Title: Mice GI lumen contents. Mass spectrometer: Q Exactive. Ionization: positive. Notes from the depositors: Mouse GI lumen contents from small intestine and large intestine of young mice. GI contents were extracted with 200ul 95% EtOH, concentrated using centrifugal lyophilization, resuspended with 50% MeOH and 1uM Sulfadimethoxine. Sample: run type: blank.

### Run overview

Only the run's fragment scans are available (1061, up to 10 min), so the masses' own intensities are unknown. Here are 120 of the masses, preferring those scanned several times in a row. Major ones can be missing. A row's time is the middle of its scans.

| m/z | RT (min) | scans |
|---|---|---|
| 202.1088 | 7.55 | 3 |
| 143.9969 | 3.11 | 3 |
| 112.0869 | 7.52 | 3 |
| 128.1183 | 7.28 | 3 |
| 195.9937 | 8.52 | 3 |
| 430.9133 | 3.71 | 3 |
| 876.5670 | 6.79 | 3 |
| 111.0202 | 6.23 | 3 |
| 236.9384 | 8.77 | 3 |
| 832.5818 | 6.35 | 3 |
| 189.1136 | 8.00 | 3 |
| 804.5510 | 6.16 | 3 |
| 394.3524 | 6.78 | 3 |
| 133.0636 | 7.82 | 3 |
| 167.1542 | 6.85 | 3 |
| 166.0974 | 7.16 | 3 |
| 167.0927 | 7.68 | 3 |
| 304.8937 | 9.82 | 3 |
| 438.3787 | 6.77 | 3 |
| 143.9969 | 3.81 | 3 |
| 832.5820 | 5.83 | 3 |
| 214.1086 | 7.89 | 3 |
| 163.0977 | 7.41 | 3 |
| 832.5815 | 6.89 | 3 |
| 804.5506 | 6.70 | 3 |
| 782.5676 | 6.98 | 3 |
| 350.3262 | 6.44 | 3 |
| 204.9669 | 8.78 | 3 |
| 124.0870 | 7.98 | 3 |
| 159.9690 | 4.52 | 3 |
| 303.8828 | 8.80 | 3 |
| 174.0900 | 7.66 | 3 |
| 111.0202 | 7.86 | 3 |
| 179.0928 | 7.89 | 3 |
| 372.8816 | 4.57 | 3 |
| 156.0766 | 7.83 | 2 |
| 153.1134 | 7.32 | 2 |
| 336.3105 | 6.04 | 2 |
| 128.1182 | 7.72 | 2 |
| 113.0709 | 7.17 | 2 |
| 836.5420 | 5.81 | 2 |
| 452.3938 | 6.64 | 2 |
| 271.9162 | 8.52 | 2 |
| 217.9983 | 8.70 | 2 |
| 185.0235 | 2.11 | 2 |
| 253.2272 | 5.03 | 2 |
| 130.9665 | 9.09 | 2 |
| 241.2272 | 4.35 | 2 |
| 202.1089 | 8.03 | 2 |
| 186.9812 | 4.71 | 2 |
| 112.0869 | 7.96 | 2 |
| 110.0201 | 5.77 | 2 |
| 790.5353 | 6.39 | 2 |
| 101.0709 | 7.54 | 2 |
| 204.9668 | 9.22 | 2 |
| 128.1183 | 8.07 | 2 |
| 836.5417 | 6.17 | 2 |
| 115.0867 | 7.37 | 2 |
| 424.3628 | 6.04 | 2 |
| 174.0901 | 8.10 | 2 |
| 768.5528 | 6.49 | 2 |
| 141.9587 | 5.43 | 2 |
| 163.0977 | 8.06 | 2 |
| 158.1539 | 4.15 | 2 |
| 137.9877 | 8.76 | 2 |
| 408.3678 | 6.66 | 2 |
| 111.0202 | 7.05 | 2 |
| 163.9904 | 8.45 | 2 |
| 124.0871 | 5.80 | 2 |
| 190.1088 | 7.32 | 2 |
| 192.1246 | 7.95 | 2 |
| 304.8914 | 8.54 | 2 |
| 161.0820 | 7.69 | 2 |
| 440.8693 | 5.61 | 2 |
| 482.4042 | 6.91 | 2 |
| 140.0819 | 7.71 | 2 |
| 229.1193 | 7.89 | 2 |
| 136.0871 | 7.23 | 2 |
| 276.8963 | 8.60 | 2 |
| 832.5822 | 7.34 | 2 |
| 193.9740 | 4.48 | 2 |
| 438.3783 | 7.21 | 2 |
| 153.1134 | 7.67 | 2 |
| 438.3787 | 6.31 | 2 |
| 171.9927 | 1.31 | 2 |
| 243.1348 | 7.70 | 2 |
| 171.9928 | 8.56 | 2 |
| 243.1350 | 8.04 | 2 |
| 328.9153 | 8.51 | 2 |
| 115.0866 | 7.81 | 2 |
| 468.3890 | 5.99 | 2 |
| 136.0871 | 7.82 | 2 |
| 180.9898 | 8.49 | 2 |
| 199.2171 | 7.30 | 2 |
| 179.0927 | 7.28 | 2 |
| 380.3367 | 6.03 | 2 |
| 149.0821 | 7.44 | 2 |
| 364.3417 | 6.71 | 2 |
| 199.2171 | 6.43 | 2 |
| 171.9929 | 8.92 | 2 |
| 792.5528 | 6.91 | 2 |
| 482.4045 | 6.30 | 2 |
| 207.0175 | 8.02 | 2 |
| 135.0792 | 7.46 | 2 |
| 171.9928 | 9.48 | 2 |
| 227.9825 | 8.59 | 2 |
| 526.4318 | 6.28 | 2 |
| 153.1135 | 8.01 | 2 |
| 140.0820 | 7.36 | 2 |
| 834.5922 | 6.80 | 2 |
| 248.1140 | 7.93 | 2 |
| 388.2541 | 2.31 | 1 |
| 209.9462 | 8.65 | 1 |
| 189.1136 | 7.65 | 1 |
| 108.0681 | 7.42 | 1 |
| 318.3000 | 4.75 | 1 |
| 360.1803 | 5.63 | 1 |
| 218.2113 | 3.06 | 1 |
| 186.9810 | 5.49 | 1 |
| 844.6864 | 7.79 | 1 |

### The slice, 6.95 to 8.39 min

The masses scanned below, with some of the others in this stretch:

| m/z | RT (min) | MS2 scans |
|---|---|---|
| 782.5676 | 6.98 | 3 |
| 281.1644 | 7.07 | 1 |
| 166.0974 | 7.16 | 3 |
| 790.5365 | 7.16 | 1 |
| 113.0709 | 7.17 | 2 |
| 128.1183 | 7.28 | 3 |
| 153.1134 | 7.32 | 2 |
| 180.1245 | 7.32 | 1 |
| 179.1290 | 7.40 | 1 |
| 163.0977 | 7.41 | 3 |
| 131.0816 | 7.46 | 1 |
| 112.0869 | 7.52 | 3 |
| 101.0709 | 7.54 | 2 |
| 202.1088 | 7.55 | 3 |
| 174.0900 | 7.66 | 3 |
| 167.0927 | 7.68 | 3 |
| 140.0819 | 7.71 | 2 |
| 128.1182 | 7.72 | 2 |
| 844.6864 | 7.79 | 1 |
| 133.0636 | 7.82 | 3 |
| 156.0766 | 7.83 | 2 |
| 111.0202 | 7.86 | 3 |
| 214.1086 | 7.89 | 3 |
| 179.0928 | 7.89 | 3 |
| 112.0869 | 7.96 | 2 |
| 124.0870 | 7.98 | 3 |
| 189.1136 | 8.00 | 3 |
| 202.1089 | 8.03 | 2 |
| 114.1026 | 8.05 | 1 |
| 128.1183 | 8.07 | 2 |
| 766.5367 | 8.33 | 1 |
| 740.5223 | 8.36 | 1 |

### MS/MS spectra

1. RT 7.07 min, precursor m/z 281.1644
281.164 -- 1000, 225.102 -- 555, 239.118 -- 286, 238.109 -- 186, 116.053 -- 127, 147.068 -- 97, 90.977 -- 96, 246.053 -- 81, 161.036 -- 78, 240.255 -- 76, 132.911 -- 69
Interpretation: Ion formula C18H21N2O+; adduct and structure open.
Peak formulas, by exact mass: 147.068 C9H9NO+•; 225.102 C14H13N2O+ loss of C4H8; 238.109 C15H14N2O+•; 239.118 C15H15N2O+ loss of C3H6; 281.164 C18H21N2O+ (precursor)

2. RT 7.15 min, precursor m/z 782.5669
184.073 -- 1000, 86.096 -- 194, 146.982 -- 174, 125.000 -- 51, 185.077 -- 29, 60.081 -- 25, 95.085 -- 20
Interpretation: Ion formula C42H82NNaO8P+; adduct and structure open.
Peak formulas, by exact mass: 86.096 C5H12N+; 146.982 C2H5NaO4P+

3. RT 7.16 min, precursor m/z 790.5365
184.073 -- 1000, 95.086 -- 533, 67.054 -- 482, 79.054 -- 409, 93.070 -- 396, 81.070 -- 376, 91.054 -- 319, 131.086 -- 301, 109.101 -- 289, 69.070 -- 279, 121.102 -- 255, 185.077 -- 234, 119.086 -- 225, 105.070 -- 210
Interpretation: Ion formula C45H77NO8P+; adduct and structure open.
Peak formulas, by exact mass: 67.054 C5H7+; 69.070 C5H9+; 79.054 C6H7+; 81.070 C6H9+; 91.054 C7H7+; 93.070 C7H9+; 95.086 C7H11+; 105.070 C8H9+; 109.101 C8H13+; 119.086 C9H11+; 121.102 C9H13+; 131.086 C10H11+; 184.073 C5H15NO4P+

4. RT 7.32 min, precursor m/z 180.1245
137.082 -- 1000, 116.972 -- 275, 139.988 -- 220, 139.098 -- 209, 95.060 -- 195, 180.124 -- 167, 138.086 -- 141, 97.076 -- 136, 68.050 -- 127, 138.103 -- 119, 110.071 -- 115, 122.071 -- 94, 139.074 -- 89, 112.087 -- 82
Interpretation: Ion formula C8H14N5+; adduct and structure open.
Peak formulas, by exact mass: 68.050 C4H6N+ loss of C4H8N4; 95.060 C5H7N2+ loss of C3H7N3; 97.076 C5H9N2+ loss of C3H5N3; 110.071 C5H8N3+ loss of C3H6N2; 112.087 C5H10N3+ loss of C3H4N2; 122.071 C6H8N3+ loss of C2H6N2; 137.082 C6H9N4+ loss of C2H5N; 138.103 C7H12N3+ loss of CH2N2; 139.098 C6H11N4+ loss of C2H3N; 180.124 C8H14N5+ (precursor)

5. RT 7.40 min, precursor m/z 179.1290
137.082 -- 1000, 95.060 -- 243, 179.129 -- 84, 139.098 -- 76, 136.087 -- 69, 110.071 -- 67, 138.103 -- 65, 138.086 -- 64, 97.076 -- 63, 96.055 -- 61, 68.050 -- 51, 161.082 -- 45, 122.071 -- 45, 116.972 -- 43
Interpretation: Ion formula C9H15N4+; adduct and structure open.
Peak formulas, by exact mass: 68.050 C4H6N+ loss of C5H9N3; 95.060 C5H7N2+ loss of C4H8N2; 96.055 C4H6N3+ loss of C5H9N; 97.076 C5H9N2+ loss of C4H6N2; 110.071 C5H8N3+ loss of C4H7N; 122.071 C6H8N3+ loss of C3H7N; 136.087 C7H10N3+ loss of C2H5N; 137.082 C6H9N4+ loss of C3H6; 138.103 C7H12N3+ loss of C2H3N; 139.098 C6H11N4+ loss of C3H4; 179.129 C9H15N4+ (precursor)

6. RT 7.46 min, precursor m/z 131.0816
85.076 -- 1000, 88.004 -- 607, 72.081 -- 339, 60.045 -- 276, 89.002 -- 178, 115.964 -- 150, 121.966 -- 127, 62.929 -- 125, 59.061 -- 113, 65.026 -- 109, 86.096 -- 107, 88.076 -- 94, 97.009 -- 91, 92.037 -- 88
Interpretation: C5H11N2O2+; most likely C5H10N2O2 as [M+H]+. No structure assigned.
Peak formulas, by exact mass: 59.061 C2H7N2+ loss of C3H4O2; 60.045 C2H6NO+ loss of C3H5NO; 65.026 C4H3N+•; 72.081 C4H10N+ loss of CHNO2; 85.076 C4H9N2+ loss of CH2O2; 88.076 C4H10NO+ loss of HNCO

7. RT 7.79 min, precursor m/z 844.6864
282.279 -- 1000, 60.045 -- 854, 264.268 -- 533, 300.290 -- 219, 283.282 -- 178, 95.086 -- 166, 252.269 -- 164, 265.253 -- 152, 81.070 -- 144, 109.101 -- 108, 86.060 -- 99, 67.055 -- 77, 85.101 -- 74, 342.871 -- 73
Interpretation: C48H94NO10+; most likely C48H93NO10 as [M+H]+. No structure assigned.
Peak formulas, by exact mass: 60.045 C2H6NO+; 67.055 C5H7+; 81.070 C6H9+; 85.101 C6H13+; 86.060 C4H8NO+; 95.086 C7H11+; 109.101 C8H13+; 252.269 C17H34N+; 264.268 C18H34N+; 265.253 C18H33O+; 282.279 C18H36NO+; 300.290 C18H38NO2+

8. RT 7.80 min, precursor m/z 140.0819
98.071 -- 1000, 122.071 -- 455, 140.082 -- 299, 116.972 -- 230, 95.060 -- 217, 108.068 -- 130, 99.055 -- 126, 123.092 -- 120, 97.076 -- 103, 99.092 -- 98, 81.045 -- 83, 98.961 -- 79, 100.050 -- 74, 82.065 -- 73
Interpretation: C6H10N3O+; most likely C6H9N3O as [M+H]+. No structure assigned.
Peak formulas, by exact mass: 81.045 C4H5N2+ loss of C2H5NO; 82.065 C5H8N+ loss of CH2N2O; 95.060 C5H7N2+ loss of CH3NO; 97.076 C5H9N2+ loss of HNCO; 98.071 C4H8N3+ loss of C2H2O; 99.055 C4H7N2O+ loss of C2H3N; 100.050 C3H6N3O+ loss of C3H4; 122.071 C6H8N3+ loss of H2O; 140.082 C6H10N3O+ (precursor)

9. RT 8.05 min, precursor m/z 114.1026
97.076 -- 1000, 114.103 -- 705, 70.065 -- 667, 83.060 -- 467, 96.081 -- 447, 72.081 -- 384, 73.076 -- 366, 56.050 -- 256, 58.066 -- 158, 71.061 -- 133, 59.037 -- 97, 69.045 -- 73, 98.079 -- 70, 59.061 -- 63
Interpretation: Ion formula C5H12N3+; adduct and structure open.
Peak formulas, by exact mass: 56.050 C3H6N+ loss of C2H6N2; 58.066 C3H8N+ loss of C2H4N2; 59.061 C2H7N2+ loss of C3H5N; 69.045 C3H5N2+ loss of C2H7N; 70.065 C4H8N+ loss of CH4N2; 71.061 C3H7N2+ loss of C2H5N; 72.081 C4H10N+ loss of CH2N2; 73.076 C3H9N2+ loss of C2H3N; 83.060 C4H7N2+ loss of CH5N; 97.076 C5H9N2+ loss of NH3; 114.103 C5H12N3+ (precursor)

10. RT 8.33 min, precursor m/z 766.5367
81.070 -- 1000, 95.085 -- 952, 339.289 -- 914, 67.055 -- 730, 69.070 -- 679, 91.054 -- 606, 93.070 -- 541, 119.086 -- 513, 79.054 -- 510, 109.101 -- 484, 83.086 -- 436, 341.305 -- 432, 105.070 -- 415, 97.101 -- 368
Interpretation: Ion formula C43H77NO8P+; adduct and structure open.
Peak formulas, by exact mass: 67.055 C5H7+; 69.070 C5H9+; 79.054 C6H7+; 81.070 C6H9+; 83.086 C6H11+; 91.054 C7H7+; 93.070 C7H9+; 95.085 C7H11+; 97.101 C7H13+; 105.070 C8H9+; 109.101 C8H13+; 119.086 C9H11+; 339.289 C21H39O3+; 341.305 C21H41O3+

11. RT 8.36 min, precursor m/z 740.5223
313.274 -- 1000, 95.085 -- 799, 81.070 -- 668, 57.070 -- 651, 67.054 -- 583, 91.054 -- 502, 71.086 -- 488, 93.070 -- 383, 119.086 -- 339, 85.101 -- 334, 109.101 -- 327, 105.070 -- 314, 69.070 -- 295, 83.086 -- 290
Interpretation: Level 3: C41H74NO8P | [M+H]+ | PE 36:4 or isomer.
Peak formulas, by exact mass: 91.054 C7H7+; 93.070 C7H9+; 95.085 C7H11+; 105.070 C8H9+; 109.101 C8H13+; 119.086 C9H11+; 313.274 C19H37O3+

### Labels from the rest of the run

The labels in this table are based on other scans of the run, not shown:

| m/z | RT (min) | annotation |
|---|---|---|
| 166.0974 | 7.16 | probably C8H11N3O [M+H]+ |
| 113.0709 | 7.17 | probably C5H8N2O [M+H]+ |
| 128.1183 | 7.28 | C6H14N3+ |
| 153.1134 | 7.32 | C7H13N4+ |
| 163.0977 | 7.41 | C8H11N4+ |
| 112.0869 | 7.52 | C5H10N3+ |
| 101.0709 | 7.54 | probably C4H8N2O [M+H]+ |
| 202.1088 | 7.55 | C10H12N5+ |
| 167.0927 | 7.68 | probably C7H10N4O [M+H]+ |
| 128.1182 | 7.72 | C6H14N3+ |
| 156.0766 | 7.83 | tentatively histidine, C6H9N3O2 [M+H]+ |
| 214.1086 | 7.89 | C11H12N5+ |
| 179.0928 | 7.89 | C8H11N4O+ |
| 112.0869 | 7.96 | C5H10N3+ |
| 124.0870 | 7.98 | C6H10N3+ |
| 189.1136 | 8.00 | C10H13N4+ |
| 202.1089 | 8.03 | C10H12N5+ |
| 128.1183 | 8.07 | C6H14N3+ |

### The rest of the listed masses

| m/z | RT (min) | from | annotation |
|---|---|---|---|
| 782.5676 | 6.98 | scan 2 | C42H82NNaO8P+ |
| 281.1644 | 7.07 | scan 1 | C18H21N2O+ |
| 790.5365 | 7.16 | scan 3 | C45H77NO8P+ |
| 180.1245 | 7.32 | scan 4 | C8H14N5+ |
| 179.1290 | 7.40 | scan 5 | C9H15N4+ |
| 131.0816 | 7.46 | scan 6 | probably C5H10N2O2 [M+H]+ |
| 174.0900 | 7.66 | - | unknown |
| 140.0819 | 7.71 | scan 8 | probably C6H9N3O [M+H]+ |
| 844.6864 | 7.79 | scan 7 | probably C48H93NO10 [M+H]+ |
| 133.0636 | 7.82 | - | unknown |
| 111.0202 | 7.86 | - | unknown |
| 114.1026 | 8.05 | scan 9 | C5H12N3+ |
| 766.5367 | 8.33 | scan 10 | C43H77NO8P+ |
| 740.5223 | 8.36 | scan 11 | tentatively PE 36:4 or an isomer, C41H74NO8P [M+H]+ |